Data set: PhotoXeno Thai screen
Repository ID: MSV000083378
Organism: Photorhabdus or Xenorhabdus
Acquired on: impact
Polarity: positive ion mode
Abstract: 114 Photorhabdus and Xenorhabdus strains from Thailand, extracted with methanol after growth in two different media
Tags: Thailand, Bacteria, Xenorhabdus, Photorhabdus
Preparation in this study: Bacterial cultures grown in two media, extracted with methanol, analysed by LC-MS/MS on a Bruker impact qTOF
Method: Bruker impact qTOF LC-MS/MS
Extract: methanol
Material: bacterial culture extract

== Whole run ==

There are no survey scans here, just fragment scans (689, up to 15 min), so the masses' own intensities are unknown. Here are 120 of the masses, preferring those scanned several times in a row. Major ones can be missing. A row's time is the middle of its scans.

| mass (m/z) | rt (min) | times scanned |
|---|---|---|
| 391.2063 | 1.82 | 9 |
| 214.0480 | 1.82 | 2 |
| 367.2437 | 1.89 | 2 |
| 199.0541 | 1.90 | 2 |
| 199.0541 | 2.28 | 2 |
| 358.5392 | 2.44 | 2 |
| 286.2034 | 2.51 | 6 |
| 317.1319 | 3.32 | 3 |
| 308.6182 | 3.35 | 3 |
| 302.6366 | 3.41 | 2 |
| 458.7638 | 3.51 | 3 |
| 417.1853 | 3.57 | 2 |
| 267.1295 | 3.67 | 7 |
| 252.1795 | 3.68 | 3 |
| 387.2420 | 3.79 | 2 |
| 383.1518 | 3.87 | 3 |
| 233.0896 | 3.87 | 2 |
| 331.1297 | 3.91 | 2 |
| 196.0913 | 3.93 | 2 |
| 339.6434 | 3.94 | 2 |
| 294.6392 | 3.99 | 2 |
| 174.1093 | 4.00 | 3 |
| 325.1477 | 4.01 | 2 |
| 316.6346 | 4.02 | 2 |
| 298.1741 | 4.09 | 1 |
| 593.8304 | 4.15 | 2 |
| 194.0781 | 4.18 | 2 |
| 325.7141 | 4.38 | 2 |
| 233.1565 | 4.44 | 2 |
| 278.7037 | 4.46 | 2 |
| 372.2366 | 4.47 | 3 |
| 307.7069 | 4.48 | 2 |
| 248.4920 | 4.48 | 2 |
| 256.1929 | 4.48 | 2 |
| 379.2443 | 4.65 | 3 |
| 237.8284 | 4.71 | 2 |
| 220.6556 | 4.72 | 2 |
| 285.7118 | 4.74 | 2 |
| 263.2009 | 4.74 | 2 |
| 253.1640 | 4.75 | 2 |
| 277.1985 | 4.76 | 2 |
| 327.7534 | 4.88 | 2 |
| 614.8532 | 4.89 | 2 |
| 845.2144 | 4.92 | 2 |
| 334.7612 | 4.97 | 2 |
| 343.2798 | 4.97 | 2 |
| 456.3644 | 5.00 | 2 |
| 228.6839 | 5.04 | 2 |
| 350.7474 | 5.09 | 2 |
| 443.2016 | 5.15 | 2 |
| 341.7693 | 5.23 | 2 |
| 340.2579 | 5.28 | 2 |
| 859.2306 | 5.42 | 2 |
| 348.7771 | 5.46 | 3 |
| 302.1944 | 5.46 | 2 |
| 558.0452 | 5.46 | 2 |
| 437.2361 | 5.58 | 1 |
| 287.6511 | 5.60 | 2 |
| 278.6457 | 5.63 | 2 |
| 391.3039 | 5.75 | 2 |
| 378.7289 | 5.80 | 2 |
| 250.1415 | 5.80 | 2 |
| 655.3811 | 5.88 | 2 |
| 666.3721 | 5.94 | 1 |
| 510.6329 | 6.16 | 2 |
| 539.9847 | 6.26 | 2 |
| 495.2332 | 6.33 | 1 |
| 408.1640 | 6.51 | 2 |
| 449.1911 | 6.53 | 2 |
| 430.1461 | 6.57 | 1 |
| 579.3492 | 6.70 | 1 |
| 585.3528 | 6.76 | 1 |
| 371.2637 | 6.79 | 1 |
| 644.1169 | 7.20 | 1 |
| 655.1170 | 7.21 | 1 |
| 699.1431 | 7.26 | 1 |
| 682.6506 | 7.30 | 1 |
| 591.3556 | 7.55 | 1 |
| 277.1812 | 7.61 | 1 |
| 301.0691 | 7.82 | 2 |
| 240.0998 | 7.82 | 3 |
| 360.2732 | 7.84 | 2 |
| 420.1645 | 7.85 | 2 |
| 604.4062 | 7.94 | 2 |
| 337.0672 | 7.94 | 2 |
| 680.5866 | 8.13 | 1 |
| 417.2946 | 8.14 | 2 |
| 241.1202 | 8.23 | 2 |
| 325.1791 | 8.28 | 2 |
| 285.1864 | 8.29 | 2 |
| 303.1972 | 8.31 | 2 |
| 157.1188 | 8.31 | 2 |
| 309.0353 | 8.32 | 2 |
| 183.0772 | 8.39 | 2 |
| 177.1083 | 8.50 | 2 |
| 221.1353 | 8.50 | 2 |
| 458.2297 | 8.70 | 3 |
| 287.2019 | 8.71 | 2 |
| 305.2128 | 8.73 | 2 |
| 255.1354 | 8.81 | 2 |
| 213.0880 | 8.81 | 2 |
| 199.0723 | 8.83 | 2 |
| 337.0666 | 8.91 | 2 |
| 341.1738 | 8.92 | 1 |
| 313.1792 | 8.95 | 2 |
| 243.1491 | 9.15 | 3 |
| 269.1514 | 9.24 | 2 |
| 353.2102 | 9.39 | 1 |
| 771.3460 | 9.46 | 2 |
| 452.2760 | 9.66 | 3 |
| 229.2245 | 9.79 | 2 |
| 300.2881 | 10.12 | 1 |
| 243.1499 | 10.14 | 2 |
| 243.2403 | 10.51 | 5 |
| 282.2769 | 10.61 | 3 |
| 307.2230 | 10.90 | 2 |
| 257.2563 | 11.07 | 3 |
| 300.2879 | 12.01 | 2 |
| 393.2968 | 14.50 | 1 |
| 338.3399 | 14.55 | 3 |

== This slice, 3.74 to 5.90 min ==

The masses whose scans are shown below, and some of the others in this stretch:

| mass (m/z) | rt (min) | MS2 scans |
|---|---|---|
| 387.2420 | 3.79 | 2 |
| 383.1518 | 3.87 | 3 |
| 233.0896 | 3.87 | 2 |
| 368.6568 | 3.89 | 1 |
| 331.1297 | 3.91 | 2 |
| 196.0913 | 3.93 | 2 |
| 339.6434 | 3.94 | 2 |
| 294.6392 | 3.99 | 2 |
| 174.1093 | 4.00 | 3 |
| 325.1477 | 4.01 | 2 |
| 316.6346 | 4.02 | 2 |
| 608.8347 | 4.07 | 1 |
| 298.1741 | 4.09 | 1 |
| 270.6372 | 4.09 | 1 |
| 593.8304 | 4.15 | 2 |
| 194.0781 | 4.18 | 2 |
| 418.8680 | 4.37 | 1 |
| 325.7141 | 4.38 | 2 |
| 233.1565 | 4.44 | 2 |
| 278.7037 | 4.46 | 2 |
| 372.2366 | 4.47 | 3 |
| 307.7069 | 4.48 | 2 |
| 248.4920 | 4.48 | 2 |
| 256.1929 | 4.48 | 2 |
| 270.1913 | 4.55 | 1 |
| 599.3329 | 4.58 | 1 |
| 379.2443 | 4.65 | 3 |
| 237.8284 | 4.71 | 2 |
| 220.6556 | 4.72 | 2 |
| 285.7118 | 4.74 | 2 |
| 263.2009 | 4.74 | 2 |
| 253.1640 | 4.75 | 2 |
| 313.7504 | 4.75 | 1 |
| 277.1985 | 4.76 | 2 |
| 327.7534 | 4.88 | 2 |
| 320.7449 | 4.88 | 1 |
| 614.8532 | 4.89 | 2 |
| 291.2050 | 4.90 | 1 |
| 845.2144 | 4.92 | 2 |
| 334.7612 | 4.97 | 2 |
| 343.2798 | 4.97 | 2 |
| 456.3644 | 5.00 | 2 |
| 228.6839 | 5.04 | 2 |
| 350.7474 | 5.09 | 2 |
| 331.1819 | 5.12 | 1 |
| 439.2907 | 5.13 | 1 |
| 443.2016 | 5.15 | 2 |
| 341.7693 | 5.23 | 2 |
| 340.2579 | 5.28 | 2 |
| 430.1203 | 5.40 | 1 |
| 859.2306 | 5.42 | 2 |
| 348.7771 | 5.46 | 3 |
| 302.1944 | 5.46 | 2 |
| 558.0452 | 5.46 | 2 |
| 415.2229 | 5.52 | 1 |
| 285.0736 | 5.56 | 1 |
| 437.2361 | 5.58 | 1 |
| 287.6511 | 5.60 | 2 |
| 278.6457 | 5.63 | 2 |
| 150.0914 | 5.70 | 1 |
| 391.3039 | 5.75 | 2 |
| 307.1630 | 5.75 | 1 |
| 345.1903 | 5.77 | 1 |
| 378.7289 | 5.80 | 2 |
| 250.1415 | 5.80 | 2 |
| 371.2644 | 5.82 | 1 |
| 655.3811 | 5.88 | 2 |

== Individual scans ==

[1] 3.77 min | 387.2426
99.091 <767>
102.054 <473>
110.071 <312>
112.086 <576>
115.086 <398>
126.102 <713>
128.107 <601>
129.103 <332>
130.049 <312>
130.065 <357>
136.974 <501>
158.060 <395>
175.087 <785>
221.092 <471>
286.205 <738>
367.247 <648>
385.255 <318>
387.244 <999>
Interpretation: Fragments with one fitting formula: 115.086 C5H11N2O+, 102.054 C4H8NO2+, 99.091 C5H11N2+. No formula scored well. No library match.

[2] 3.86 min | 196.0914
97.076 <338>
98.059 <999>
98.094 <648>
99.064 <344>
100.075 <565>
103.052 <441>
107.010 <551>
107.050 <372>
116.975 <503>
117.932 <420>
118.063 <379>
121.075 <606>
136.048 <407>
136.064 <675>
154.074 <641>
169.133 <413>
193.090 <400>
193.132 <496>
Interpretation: Best ion formula, uncertain: C8H15NNaO3+. Another ion of the same compound would help confirm this. Much of the strong signal is not assigned to this ion.

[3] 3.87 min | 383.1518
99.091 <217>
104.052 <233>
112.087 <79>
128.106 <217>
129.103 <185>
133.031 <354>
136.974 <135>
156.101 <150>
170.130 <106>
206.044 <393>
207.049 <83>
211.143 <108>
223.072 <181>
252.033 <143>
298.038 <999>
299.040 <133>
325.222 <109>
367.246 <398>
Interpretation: Fragments with one fitting formula: 99.091 C5H11N2+. No formula scored well. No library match.

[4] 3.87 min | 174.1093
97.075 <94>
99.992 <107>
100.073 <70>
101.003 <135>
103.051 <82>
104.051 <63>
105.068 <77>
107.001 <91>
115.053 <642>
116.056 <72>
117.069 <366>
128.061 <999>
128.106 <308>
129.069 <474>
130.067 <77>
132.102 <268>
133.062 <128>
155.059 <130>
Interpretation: Best ion formula, uncertain: C8H16NO3+. This scan alone may not settle the call. Much of the strong signal is not assigned to this ion.

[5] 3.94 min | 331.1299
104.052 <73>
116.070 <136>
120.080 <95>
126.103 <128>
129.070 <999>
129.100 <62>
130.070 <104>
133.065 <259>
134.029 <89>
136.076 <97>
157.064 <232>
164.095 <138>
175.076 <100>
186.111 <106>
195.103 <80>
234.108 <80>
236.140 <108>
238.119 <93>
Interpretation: Fragments with one fitting formula: 116.070 C5H10NO2+. Candidate ion formulas, none certain: C14H23N2O5S+, score 0.17. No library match.

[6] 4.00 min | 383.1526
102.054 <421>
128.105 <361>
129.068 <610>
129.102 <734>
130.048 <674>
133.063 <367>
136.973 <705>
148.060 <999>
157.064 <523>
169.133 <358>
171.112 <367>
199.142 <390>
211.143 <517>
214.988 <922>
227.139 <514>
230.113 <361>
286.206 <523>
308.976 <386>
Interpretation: Fragments with one fitting formula: 102.054 C4H8NO2+. No formula scored well. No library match.

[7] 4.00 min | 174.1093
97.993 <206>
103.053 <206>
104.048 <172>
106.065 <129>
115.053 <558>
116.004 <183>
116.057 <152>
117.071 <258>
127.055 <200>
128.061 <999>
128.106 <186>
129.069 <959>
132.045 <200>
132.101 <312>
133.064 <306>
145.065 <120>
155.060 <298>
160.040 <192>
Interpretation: Best ion formula, uncertain: C8H16NO3+. This scan alone may not settle the call. Much of the strong signal is not assigned to this ion.

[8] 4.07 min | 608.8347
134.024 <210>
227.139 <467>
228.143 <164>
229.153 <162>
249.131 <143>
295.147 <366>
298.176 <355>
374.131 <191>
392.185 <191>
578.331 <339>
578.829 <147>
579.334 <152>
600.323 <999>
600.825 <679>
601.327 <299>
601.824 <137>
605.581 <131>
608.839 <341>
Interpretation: Precursor loses CH2O to 578.829. No formula scored well. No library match.

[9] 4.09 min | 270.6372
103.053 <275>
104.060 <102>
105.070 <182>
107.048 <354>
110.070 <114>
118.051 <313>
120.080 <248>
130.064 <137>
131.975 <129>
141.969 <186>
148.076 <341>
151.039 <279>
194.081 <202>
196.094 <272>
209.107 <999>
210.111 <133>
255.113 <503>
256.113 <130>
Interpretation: No formula scored well. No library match.

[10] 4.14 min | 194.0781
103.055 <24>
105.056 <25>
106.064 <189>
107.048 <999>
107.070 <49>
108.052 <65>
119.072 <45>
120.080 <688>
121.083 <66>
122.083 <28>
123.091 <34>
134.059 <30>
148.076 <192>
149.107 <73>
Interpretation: Candidate ion formulas, none certain: C10H12NO3+, score 0.63. Top candidate: [M+H]+ of C10H11NO3. Assuming C10H12NO3+: peaks explained: 148.076 C9H10NO+, 120.080 C8H10N+, 107.048 C7H7O+, 106.064 C7H8N+. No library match.

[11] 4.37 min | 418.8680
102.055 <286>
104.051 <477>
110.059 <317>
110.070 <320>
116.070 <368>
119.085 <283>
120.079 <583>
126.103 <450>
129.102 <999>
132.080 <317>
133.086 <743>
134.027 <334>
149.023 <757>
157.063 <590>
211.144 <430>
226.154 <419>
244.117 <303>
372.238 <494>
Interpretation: Fragments with one fitting formula: 116.070 C5H10NO2+, 102.055 C4H8NO2+. No formula scored well. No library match.

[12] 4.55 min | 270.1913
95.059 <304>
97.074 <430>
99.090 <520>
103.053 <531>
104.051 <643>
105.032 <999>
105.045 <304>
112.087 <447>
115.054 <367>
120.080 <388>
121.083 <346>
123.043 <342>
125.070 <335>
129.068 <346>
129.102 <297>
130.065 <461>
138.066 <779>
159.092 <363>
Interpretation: Fragments with one fitting formula: 99.090 C5H11N2+. No formula scored well. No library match.

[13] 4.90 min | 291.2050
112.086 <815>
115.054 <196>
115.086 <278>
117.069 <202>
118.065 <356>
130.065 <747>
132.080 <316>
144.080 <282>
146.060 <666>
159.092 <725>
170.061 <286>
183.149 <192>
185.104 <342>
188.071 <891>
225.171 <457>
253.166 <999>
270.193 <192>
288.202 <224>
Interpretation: Fragments with one fitting formula: 115.086 C5H11N2O+. Candidate ion formulas, none certain: C17H27N2O2+, score 0.21. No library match.

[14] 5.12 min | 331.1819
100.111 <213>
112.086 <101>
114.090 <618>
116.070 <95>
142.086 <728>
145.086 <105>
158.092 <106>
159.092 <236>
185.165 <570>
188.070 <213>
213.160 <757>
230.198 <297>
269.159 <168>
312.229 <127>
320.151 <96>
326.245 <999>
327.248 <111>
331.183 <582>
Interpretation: Fragments with one fitting formula: 116.070 C5H10NO2+, 100.111 C6H14N+. No formula scored well. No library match.

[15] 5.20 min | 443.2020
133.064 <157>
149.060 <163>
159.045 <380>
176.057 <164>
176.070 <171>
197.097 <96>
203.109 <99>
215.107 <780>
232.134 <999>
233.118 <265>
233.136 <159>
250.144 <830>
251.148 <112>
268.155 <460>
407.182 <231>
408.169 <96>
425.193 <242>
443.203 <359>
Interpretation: Likely Amicoumacin B, CC(C)CC(NC(=O)C(O)C(O)C(N)CC(=O)O)C(O)Cc1cccc(O)c1C(=O)O (C20H30N2O9, [M+H]+). Class: Carboxylic acids and derivatives.
Chance of each structure for C20H30N2O9 [M+H]+: Amicoumacin B, CC(C)CC(NC(=O)C(O)C(O)C(N)CC(=O)O)C(O)Cc1cccc(O)c1C(=O)O 0.74; other 0.26
Peaks: 443.203: precursor; 425.193: C20H29N2O8+ (loss of H2O); 407.182: C20H27N2O7+ (loss of 2 H2O); 250.144: C14H20NO3+; 233.118: C14H17O3+; 232.134: C14H18NO2+; 215.107: C14H15O2+; 197.097: C14H13O+; 176.070: C10H10NO2+; 159.045: C10H7O2+; 149.060: C9H9O2+; 133.064: C9H9O+

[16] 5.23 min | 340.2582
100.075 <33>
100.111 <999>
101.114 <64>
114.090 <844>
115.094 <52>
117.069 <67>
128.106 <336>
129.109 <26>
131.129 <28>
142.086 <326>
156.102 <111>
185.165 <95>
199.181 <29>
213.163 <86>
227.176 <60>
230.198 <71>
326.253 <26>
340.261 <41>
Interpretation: Fragments with one fitting formula: 100.111 C6H14N+. Candidate ion formulas, none certain: C18H34N3O3+, score 0.20. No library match.

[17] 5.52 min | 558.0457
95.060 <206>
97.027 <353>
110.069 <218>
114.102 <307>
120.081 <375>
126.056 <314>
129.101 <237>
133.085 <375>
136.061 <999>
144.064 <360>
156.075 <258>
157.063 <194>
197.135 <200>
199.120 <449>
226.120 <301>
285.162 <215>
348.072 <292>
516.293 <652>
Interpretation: Fragments with one fitting formula: 95.060 C5H7N2+. No formula scored well. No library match.

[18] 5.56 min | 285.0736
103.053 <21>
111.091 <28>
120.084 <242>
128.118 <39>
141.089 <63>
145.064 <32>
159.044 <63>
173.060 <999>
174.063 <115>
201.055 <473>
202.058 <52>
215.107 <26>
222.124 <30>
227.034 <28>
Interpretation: No formula scored well. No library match. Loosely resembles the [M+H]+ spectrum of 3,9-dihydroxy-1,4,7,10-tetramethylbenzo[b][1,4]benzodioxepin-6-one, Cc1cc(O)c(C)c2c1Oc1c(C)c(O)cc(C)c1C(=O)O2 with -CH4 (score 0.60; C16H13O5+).

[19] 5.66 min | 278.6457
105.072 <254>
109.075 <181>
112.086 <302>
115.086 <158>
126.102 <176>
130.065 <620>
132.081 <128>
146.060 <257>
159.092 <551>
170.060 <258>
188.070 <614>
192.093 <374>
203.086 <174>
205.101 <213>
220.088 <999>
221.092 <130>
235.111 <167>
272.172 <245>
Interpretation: No formula scored well. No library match.

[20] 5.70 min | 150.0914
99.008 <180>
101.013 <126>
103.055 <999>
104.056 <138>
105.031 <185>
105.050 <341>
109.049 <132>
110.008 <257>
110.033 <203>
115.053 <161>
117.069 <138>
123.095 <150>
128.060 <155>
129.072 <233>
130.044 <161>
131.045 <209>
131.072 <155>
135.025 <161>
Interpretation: Best ion formula, uncertain: C9H12NO+. Much of the strong signal is not assigned to this ion.

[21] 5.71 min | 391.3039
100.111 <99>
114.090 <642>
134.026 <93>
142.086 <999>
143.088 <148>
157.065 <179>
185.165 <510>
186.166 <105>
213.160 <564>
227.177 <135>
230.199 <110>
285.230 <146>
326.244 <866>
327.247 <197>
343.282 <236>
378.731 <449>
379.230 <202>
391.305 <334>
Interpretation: Fragments with one fitting formula: 100.111 C6H14N+. Candidate ion formulas, none certain: C22H39N4O2+, score 0.13. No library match.

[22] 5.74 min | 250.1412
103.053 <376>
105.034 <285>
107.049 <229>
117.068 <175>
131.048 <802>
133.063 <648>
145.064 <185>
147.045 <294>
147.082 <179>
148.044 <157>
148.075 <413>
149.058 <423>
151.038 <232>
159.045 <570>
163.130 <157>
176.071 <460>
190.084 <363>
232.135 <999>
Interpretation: Best ion formula, uncertain: C14H20NO3+.
Peaks: 190.084: C11H12NO2+ (loss of C3H8O); 176.071: C10H10NO2+ (loss of C4H10O); 151.038: C8H7O3+ (loss of C6H13N); 149.058: C9H9O2+; 148.075: C9H10NO+; 147.045: C9H7O2+; 145.064: C10H9O+; 133.063: C9H9O+; 131.048: C9H7O+; 117.068: C9H9+; 107.049: C7H7O+; 105.034: C7H5O+; 103.053: C8H7+

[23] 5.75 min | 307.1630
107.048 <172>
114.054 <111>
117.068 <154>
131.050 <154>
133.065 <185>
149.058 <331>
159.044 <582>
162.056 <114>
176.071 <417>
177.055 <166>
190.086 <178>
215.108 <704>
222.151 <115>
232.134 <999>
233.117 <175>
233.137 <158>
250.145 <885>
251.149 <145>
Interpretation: Precursor loses C2H5NO2 to 232.134. Candidate ion formulas, none certain: C16H23N2O4+, score 0.33. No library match.

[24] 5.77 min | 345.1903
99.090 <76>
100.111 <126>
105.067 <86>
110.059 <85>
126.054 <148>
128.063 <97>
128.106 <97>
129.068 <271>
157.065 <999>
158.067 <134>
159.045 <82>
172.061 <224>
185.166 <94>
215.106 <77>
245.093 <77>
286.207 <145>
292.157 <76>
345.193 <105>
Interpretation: Fragments with one fitting formula: 100.111 C6H14N+, 99.090 C5H11N2+. Candidate ion formulas, none certain: C18H25N4O3+, score 0.13. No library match.

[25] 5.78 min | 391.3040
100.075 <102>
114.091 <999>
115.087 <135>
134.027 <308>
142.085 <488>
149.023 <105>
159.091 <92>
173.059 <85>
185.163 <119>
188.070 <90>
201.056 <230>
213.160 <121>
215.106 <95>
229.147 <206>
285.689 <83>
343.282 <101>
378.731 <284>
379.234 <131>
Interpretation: Fragments with one fitting formula: 115.087 C5H11N2O+. No formula scored well. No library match.

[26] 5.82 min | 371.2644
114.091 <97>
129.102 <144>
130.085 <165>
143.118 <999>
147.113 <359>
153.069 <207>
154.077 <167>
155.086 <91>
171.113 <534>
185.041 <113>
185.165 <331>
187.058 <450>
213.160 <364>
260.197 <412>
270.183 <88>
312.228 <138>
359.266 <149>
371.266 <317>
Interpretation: Best ion formula, uncertain: C23H35N2O2+. This scan alone may not settle the call.
Peaks: 371.266: precursor; 312.228: C21H30NO+ (loss of C2H5NO); 270.183: C18H24NO+; 260.197: C17H26NO+; 213.160: C11H21N2O2+; 185.165: C10H21N2O+; 171.113: C8H15N2O2+; 155.086: C12H11+; 153.069: C12H9+; 147.113: C6H15N2O2+; 143.118: C7H15N2O+; 130.085: C6H12NO2+; 129.102: C6H13N2O+; 114.091: C6H12NO+

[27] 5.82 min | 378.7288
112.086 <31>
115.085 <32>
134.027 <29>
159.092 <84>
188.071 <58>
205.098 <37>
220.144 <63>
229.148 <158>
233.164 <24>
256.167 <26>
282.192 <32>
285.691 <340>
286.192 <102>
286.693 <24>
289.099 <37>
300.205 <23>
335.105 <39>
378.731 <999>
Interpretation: Fragments with one fitting formula: 115.085 C5H11N2O+. No formula scored well. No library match.

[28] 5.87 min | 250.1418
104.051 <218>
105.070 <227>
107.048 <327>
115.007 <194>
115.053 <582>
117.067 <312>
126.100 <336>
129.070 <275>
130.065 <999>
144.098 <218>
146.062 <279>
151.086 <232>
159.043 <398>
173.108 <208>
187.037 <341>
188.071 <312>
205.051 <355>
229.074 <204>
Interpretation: Best ion formula, uncertain: C14H20NO3+. Much of the strong signal is not assigned to this ion.

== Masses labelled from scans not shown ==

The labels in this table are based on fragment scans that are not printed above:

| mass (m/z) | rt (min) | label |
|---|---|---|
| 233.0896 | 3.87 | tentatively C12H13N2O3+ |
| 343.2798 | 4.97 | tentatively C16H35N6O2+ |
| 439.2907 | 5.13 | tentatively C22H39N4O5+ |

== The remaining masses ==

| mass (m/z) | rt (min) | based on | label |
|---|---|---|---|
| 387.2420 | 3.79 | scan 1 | unlabelled |
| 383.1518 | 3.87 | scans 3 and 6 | unlabelled |
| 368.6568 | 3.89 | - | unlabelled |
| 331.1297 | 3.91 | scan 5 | unlabelled |
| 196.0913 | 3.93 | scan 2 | tentatively C8H15NNaO3+ (the spectrum may be mixed) |
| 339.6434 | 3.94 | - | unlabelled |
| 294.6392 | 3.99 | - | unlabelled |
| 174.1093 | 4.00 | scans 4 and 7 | tentatively C8H16NO3+ (the spectrum may be mixed) |
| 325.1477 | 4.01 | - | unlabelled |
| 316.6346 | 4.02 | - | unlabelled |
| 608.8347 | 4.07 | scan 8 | unlabelled |
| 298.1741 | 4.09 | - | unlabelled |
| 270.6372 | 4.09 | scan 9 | unlabelled |
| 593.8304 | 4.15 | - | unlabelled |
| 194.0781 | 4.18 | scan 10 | unlabelled |
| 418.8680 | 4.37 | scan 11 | unlabelled |
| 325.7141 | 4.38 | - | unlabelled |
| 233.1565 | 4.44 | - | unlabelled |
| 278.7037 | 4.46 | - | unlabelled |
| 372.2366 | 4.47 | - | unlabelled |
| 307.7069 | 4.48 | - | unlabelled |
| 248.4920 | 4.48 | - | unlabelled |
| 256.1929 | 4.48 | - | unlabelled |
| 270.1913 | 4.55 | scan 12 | unlabelled |
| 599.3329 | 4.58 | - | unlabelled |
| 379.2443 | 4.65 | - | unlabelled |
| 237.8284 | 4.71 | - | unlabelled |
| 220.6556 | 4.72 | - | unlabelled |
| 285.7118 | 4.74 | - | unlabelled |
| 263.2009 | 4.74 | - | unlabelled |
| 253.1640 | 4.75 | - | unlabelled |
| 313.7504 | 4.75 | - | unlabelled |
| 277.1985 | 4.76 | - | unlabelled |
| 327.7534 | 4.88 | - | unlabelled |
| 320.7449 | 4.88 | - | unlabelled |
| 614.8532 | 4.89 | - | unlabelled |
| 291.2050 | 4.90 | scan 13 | unlabelled |
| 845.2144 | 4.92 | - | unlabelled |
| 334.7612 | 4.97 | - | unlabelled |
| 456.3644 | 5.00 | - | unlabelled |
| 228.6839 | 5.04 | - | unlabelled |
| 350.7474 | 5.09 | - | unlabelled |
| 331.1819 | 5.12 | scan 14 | unlabelled |
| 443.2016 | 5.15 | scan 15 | likely Amicoumacin B, C20H30N2O9 [M+H]+ |
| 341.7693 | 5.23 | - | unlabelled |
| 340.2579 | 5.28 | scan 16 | unlabelled |
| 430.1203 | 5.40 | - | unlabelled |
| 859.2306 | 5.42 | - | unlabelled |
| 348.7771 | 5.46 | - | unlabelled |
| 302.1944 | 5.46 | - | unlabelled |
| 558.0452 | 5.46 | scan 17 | unlabelled |
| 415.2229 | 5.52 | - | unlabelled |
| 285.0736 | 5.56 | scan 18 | unlabelled |
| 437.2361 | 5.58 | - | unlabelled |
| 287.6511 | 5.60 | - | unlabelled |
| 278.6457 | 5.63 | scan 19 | unlabelled |
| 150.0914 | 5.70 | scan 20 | tentatively C9H12NO+ (the spectrum may be mixed) |
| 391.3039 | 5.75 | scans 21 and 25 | unlabelled |
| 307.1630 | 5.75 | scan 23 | unlabelled |
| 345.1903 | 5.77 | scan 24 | unlabelled |
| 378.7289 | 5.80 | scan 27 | unlabelled |
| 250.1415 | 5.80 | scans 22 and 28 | tentatively C14H20NO3+ |
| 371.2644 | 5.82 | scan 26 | tentatively C23H35N2O2+ |
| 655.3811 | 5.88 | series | probably an ethoxylated polymer, one of a series with steps of C2H4O |